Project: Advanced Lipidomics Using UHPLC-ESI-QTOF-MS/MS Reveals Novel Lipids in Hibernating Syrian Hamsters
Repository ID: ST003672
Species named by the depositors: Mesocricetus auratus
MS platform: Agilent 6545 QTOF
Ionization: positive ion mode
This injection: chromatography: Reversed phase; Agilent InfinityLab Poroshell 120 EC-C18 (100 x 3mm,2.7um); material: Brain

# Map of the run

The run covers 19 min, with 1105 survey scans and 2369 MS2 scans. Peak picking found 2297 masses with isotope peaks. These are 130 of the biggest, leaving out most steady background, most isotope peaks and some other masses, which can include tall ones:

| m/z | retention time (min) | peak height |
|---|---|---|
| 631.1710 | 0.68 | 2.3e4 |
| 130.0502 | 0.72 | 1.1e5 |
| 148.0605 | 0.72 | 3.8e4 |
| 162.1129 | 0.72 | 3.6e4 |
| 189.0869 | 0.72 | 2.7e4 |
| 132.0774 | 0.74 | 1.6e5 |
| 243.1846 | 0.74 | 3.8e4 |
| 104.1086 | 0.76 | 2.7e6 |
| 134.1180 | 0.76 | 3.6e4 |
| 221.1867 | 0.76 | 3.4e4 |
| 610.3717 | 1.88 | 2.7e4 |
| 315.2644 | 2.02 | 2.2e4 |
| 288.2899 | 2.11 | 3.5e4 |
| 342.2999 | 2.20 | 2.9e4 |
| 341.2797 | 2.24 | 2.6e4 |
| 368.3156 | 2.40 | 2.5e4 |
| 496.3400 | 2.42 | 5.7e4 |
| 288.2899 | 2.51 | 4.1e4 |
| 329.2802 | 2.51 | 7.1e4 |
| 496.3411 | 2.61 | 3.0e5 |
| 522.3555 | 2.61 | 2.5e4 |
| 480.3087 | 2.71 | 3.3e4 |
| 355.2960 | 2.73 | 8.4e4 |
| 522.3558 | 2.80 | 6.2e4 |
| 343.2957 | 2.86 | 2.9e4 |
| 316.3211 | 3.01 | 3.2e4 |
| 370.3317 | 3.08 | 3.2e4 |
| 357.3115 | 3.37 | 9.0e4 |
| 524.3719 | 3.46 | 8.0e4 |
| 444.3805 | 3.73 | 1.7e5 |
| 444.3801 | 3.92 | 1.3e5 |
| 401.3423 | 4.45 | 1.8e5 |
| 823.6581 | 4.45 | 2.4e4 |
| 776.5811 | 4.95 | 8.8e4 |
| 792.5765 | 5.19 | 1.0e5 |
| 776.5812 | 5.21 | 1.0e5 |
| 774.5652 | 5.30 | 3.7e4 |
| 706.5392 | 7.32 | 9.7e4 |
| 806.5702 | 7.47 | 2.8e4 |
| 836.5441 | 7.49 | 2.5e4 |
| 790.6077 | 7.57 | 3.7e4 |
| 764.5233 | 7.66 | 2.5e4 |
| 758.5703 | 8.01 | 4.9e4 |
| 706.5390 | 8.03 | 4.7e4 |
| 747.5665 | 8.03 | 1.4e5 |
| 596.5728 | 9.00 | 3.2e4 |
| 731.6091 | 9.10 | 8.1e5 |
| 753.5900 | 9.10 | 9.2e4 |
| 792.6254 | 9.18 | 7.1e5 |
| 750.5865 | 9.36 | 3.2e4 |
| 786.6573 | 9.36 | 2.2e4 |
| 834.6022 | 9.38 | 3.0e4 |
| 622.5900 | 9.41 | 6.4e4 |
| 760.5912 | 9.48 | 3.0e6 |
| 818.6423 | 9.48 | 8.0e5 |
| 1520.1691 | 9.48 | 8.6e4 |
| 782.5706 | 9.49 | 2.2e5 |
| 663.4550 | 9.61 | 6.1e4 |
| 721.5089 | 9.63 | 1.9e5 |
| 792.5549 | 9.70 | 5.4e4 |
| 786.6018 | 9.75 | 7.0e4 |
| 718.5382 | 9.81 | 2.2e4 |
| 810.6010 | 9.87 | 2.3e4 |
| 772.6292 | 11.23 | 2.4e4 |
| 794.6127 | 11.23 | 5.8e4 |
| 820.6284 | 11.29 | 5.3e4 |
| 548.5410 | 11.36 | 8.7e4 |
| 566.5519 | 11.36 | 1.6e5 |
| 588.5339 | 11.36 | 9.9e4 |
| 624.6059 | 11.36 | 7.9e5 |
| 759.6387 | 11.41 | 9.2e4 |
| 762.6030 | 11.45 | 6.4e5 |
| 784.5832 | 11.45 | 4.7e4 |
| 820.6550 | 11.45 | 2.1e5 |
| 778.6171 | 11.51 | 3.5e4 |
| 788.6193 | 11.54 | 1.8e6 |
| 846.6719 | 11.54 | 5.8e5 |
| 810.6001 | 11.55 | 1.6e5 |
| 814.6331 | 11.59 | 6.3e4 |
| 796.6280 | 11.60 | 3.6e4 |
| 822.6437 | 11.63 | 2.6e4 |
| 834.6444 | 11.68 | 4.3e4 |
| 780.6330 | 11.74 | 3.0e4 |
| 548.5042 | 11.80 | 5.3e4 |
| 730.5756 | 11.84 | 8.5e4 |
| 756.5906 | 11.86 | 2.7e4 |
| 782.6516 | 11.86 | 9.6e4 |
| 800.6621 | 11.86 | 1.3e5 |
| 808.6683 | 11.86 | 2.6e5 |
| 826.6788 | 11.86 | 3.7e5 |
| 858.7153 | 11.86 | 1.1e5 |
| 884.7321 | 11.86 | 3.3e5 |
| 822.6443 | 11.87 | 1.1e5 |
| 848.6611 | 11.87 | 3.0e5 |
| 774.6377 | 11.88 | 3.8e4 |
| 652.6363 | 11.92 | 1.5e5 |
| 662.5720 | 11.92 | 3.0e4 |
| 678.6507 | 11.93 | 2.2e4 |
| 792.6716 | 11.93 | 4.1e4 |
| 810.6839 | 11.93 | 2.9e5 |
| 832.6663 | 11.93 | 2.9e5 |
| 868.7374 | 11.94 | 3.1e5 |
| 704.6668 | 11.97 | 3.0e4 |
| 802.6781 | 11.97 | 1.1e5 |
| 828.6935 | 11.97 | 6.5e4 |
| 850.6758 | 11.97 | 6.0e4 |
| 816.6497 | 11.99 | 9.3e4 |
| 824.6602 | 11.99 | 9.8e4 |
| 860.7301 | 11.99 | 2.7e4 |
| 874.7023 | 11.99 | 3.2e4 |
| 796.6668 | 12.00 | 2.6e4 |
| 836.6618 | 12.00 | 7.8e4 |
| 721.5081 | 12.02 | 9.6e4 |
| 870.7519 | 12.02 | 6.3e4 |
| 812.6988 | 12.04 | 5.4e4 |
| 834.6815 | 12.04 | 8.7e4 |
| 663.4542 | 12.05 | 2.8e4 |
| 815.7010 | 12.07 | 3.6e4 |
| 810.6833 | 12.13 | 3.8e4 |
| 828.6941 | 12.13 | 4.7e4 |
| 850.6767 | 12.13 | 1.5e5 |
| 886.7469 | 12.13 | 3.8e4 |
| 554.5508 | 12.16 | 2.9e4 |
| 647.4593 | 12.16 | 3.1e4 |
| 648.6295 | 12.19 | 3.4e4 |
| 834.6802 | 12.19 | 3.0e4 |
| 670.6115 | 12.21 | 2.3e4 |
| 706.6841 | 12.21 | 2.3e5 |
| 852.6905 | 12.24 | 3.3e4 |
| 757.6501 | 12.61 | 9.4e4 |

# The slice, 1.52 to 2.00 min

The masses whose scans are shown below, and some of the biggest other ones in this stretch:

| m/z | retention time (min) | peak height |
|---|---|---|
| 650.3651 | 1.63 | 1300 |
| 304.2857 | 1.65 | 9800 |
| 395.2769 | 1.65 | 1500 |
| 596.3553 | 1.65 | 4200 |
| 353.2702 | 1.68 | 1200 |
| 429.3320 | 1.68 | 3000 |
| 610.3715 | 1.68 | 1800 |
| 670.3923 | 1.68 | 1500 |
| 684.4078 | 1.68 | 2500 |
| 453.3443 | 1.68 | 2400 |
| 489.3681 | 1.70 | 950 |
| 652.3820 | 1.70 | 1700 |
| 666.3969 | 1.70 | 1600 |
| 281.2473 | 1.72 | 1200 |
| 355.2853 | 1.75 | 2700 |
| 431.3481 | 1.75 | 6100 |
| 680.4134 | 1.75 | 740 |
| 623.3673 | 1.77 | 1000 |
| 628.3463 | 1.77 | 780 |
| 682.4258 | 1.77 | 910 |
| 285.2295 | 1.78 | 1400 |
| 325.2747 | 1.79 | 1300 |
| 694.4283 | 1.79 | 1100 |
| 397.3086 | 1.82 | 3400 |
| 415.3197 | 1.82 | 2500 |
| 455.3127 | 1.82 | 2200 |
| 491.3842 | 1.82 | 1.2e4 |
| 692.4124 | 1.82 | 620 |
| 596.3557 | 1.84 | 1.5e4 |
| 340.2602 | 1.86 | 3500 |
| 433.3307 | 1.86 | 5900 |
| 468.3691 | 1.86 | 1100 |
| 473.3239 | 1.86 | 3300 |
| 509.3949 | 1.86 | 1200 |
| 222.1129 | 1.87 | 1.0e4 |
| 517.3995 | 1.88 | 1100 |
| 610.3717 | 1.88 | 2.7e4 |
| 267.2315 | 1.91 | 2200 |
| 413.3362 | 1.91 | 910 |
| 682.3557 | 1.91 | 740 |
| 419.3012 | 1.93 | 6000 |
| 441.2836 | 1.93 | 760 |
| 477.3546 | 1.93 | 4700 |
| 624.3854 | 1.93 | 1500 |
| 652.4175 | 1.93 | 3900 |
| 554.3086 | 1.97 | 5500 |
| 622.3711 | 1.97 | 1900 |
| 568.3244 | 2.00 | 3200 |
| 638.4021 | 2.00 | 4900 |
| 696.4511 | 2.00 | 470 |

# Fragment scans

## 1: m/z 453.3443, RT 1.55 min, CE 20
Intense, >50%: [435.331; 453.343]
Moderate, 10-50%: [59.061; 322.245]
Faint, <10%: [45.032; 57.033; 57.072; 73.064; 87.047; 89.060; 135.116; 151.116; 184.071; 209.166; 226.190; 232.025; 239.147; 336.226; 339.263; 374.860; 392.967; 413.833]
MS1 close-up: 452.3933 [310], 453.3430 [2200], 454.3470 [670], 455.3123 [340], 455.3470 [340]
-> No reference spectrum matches. Formula candidates: C24H45N4O4+ 0.39. Precursor loses H2O to 435.331. Low-mass fragments fit 135.116 C10H15+, 89.060 C4H9O2+.

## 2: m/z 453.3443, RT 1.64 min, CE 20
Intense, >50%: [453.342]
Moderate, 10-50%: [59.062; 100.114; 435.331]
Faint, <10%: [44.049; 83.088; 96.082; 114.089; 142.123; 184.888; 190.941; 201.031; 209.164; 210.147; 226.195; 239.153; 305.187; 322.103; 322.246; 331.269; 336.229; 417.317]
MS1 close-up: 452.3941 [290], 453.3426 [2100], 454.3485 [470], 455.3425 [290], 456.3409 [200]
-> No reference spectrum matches. Formula: undetermined. Precursor loses H2O to 435.331. Low-mass fragments fit 142.123 C8H16NO+, 44.049 C2H6N+.

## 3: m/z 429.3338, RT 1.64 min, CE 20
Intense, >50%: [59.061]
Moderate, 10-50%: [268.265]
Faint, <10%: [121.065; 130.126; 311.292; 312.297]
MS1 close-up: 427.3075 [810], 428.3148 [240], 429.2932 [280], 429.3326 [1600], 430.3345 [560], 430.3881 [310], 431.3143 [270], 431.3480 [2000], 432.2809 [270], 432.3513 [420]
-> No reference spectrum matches. Formula candidates: C23H45N2O5+ 0.68. If right, neutral C23H44N2O5, [M+H]+. Low-mass fragments fit 59.061 C2H7N2+.

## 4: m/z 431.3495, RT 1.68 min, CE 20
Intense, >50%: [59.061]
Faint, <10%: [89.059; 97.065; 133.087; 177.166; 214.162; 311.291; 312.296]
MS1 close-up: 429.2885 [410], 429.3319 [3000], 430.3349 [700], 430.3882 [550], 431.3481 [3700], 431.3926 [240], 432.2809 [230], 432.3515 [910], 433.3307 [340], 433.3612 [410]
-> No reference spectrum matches. Formula candidates: C23H47N2O5+ 0.60. If right, neutral C23H46N2O5, [M+H]+. Low-mass fragments fit 89.059 C4H9O2+, 59.061 C2H7N2+.

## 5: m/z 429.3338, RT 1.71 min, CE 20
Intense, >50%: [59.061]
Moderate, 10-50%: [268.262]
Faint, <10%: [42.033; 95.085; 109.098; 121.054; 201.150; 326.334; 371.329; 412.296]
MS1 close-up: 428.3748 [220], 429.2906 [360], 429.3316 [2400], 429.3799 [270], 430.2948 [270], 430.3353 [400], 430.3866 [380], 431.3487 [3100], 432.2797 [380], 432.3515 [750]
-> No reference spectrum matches. Formula candidates: C23H45N2O5+ 0.17. Low-mass fragments fit 59.061 C2H7N2+.

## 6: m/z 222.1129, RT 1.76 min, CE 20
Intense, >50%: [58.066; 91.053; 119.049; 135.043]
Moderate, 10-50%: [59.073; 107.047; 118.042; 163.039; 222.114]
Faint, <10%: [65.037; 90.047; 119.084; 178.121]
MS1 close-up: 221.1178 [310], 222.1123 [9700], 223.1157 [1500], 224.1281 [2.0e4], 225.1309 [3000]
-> The ion is C12H16NO3+. Confidence 1.00.
Peaks:
  58.066 = C3H8N+
  91.053 = C7H7+
  118.042 = C8H6O+•
  119.049 = C8H7O+
  163.039 = C9H7O3+
  222.114 = C12H16NO3+ precursor

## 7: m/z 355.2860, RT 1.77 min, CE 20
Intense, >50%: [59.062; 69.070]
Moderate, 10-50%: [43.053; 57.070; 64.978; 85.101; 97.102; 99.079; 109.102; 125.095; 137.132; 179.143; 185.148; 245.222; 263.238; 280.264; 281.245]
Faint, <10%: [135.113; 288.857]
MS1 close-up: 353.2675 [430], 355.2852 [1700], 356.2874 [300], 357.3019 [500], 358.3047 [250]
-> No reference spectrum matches. Formula: undetermined. Low-mass fragments fit 137.132 C10H17+, 135.113 C5H15N2O2+, 97.102 C7H13+, 85.101 C6H13+, 69.070 C5H9+, 57.070 C4H9+.

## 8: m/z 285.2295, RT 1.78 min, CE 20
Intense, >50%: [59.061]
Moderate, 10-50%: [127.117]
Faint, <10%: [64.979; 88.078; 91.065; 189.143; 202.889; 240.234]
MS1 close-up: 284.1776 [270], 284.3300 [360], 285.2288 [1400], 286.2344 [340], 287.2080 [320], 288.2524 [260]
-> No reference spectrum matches. Formula candidates: C14H29N4O2+ 0.15. Low-mass fragments fit 59.061 C2H7N2+.

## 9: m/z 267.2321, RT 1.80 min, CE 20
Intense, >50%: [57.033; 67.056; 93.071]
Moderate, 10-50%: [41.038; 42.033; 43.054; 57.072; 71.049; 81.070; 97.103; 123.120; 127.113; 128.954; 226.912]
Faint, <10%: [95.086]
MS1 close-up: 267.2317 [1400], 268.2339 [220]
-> Tentative composition C17H31O2+. Confidence 0.70.
Peaks:
  41.038 = C3H5+
  43.054 = C3H7+
  57.033 = C3H5O+
  71.049 = C4H7O+
  81.070 = C6H9+
  93.071 = C7H9+
  95.086 = C7H11+

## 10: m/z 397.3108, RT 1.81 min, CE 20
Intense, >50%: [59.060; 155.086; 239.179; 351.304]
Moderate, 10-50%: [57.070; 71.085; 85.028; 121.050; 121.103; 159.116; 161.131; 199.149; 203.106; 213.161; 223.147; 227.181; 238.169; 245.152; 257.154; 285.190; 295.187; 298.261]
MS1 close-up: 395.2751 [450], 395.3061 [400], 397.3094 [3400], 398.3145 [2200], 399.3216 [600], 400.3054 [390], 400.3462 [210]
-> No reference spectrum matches. Formula: undetermined. Precursor loses CH2O2 to 351.304. Low-mass fragments fit 85.028 C4H5O2+, 59.060 C2H7N2+, 57.070 C4H9+.

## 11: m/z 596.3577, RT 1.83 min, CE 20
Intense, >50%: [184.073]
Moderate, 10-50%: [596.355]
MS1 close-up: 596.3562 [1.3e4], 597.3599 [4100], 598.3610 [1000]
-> Likely the lipid PC 20:1;O2 (C28H54NO10P, [M+H]+). Confidence 0.75.
Peaks:
  184.073 = C5H15NO4P+
  596.355 = C28H55NO10P+ precursor

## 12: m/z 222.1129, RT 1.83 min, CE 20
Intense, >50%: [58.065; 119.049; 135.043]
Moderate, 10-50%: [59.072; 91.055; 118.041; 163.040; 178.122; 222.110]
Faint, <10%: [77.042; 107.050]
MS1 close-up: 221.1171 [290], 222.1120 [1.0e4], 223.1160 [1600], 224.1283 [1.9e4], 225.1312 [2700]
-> The ion is C12H16NO3+. Confidence 1.00.
Peaks:
  58.065 = C3H8N+
  91.055 = C7H7+
  107.050 = C7H7O+
  118.041 = C8H6O+•
  119.049 = C8H7O+
  135.043 = C8H7O2+
  178.122 = C11H16NO+
  222.110 = C12H16NO3+ precursor

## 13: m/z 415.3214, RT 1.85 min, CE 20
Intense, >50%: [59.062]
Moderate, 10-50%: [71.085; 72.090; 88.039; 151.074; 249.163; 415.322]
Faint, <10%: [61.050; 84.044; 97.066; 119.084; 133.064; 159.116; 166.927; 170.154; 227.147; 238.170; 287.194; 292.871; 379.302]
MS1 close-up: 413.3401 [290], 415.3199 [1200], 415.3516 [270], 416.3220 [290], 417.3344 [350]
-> Tentative composition C27H43O3+. Another ion of the same compound would help confirm this. Some main peaks are unassigned, so the spectrum may be mixed.

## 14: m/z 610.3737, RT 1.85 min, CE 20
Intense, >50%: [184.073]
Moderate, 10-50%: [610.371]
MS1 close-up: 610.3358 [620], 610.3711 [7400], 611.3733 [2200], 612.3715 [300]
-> The ion is C29H57NO10P+. Confidence 0.99. Class: Glycerophospholipids.
Peaks:
  184.073 = C5H15NO4P+
  610.371 = C29H57NO10P+ precursor

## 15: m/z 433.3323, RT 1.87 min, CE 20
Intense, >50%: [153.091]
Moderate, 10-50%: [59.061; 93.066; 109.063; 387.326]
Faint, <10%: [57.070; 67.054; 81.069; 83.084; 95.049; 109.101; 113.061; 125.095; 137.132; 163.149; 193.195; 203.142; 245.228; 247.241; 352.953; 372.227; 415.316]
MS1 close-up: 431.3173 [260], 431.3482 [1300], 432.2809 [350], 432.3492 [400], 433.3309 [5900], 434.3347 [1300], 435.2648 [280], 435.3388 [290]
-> The ion is C27H45O4+. Confidence 0.91.
Peaks:
  57.070 = C4H9+
  67.054 = C5H7+
  81.069 = C6H9+
  95.049 = C6H7O+
  109.101 = C8H13+
  137.132 = C10H17+
  153.091 = C9H13O2+
  193.195 = C14H25+
  387.326 = C26H43O2+

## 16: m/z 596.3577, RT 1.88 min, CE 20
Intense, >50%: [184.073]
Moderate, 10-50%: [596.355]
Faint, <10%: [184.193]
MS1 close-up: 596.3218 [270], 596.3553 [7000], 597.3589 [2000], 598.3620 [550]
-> Likely the lipid PC 20:1;O2 (C28H54NO10P, [M+H]+). A better scan would help confirm this. Confidence 0.72.
Peaks:
  184.073 = C5H15NO4P+
  596.355 = C28H55NO10P+ precursor

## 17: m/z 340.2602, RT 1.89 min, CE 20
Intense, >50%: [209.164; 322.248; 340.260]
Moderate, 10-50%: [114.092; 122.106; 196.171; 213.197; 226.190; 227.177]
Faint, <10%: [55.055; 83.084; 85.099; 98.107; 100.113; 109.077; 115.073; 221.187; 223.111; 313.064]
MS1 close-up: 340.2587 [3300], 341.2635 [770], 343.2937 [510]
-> [M+H]+ of C18H33N3O3, probably O=C1CCCCCNC(=O)CCCCCNC(=O)CCCCCN1. A better scan would help confirm this. Confidence 0.70.
Chance of each structure for C18H33N3O3 [M+H]+:
  0.70 O=C1CCCCCNC(=O)CCCCCNC(=O)CCCCCN1
  0.30 something else
Peaks:
  100.113 = C6H14N+
  109.077 = C6H9N2+
  114.092 = C6H12NO+
  209.164 = C12H21N2O+
  322.248 = C18H32N3O2+
  340.260 = C18H34N3O3+ precursor

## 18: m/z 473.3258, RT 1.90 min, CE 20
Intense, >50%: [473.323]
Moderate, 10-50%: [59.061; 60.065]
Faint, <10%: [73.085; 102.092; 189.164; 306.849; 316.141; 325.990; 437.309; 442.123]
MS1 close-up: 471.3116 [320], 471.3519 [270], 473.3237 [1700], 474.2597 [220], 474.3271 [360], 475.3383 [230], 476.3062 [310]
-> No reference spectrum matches. Formula: undetermined. Low-mass fragments fit 102.092 C5H12NO+, 59.061 C2H7N2+.

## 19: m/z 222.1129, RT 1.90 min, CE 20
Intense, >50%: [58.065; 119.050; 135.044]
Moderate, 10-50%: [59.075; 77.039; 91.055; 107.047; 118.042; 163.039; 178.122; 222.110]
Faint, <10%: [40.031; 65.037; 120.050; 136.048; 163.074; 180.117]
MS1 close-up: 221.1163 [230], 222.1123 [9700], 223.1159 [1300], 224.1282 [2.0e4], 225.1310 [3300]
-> The ion is C12H16NO3+. Confidence 1.00.
Peaks:
  58.065 = C3H8N+
  77.039 = C6H5+
  91.055 = C7H7+
  118.042 = C8H6O+•
  119.050 = C8H7O+
  135.044 = C8H7O2+
  163.039 = C9H7O3+
  178.122 = C11H16NO+
  222.110 = C12H16NO3+ precursor

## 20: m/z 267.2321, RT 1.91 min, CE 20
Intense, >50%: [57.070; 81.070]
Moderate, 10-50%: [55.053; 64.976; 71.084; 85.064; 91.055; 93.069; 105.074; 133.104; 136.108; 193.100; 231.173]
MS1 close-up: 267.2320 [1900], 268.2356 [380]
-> The ion is C17H31O2+. Confidence 0.97.
Peaks:
  57.070 = C4H9+
  81.070 = C6H9+
  91.055 = C7H7+
  93.069 = C7H9+

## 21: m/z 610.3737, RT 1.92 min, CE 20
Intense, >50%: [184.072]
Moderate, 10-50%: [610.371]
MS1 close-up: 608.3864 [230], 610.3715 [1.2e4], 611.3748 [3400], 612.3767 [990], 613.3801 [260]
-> The ion is C29H57NO10P+. Confidence 0.99. Class: Glycerophospholipids.
Peaks:
  184.072 = C5H15NO4P+
  610.371 = C29H57NO10P+ precursor

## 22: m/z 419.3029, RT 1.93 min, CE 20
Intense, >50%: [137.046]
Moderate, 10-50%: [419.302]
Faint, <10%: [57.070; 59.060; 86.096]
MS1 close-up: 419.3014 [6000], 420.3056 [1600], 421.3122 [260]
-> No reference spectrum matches. Formula candidates: C23H39N4O3+ 0.84. If right, neutral C23H38N4O3, [M+H]+. Low-mass fragments fit 137.046 C5H5N4O+.

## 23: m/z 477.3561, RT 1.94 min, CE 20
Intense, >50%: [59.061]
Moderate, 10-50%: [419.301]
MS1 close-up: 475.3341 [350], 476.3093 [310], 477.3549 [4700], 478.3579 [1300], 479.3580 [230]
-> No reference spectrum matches. Formula candidates: C24H49N2O7+ 0.13. Low-mass fragments fit 59.061 C2H7N2+.

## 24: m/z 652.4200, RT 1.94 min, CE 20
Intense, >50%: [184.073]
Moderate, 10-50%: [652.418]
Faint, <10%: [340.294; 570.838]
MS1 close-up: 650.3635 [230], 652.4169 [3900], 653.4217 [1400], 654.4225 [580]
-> The ion is C32H63NO10P+. Confidence 0.99. Class: Glycerophospholipids.
Peaks:
  184.073 = C5H15NO4P+
  652.418 = C32H63NO10P+ precursor

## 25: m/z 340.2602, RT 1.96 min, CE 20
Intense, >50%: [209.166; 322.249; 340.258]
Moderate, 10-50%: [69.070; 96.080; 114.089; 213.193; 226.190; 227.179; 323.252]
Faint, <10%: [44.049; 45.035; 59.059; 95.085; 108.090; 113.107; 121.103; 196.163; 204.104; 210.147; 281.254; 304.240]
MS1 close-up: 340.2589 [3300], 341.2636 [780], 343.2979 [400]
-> [M+H]+ of C18H33N3O3; a weak lead is O=C1CCCCCNC(=O)CCCCCNC(=O)CCCCCN1 or something close to it. Confidence 0.52. Class: Lactams.
Chance of each structure for C18H33N3O3 [M+H]+:
  0.42 O=C1CCCCCNC(=O)CCCCCNC(=O)CCCCCN1
  0.58 something else
Peaks:
  44.049 = C2H6N+
  69.070 = C5H9+
  95.085 = C7H11+
  96.080 = C6H10N+
  113.107 = C6H13N2+
  226.190 = C12H24N3O+
  227.179 = C17H23+
  322.249 = C18H32N3O2+
  340.258 = C18H34N3O3+ precursor

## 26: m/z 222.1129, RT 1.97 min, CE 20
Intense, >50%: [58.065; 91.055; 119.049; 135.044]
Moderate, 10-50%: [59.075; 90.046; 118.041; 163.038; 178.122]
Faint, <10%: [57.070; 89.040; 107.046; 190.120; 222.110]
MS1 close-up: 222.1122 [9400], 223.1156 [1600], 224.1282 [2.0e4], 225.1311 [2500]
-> The ion is C12H16NO3+. Confidence 1.00.
Peaks:
  57.070 = C4H9+
  58.065 = C3H8N+
  90.046 = C7H6+•
  91.055 = C7H7+
  118.041 = C8H6O+•
  119.049 = C8H7O+
  135.044 = C8H7O2+
  163.038 = C9H7O3+
  178.122 = C11H16NO+
  222.110 = C12H16NO3+ precursor

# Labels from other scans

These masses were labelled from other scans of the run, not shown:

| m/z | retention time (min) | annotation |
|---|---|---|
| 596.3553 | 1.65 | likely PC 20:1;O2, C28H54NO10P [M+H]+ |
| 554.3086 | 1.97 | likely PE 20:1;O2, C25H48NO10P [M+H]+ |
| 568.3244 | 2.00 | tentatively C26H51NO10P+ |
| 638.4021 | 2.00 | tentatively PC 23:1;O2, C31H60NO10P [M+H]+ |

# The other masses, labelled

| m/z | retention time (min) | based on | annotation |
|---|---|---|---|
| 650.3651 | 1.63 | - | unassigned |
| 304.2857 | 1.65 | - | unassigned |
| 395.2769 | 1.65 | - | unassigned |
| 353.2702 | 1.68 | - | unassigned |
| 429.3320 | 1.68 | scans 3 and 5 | unassigned |
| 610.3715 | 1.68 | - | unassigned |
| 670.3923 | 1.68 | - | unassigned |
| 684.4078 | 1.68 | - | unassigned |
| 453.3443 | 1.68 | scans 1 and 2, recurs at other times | unassigned (perhaps background, or a peak's tail) |
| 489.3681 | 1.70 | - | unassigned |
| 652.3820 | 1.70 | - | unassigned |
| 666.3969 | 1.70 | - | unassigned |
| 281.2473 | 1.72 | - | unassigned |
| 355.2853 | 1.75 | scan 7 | unassigned |
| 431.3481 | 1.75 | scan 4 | unassigned |
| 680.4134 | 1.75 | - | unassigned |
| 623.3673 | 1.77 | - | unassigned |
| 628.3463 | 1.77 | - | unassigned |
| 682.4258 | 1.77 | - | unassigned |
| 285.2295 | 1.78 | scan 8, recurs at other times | unassigned (perhaps background, or a peak's tail) |
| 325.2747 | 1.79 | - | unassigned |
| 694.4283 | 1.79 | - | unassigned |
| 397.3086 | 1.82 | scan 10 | unassigned |
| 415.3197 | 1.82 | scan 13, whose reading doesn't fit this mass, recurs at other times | unassigned (perhaps background, or a peak's tail) |
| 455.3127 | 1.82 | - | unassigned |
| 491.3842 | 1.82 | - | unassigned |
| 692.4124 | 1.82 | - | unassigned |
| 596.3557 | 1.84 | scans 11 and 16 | likely PC 20:1;O2, C28H54NO10P [M+H]+ |
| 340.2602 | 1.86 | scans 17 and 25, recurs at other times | likely O=C1CCCCCNC(=O)CCCCCNC(=O)CCCCCN1, C18H33N3O3 [M+H]+, usually a lab contaminant (perhaps background, or a peak's tail) |
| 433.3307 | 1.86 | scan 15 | C27H45O4+ |
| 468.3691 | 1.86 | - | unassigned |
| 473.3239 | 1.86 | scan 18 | unassigned |
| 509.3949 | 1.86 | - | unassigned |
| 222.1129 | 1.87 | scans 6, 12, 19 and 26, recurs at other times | C12H16NO3+ (perhaps background, or a peak's tail) |
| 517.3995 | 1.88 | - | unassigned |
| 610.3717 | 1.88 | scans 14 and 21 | C29H57NO10P+ |
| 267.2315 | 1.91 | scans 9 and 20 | tentatively C17H31O2+ |
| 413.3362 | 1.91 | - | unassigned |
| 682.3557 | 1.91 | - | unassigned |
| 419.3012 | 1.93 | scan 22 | unassigned |
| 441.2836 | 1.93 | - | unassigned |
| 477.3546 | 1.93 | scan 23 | unassigned |
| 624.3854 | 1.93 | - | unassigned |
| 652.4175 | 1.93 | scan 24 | C32H63NO10P+ |
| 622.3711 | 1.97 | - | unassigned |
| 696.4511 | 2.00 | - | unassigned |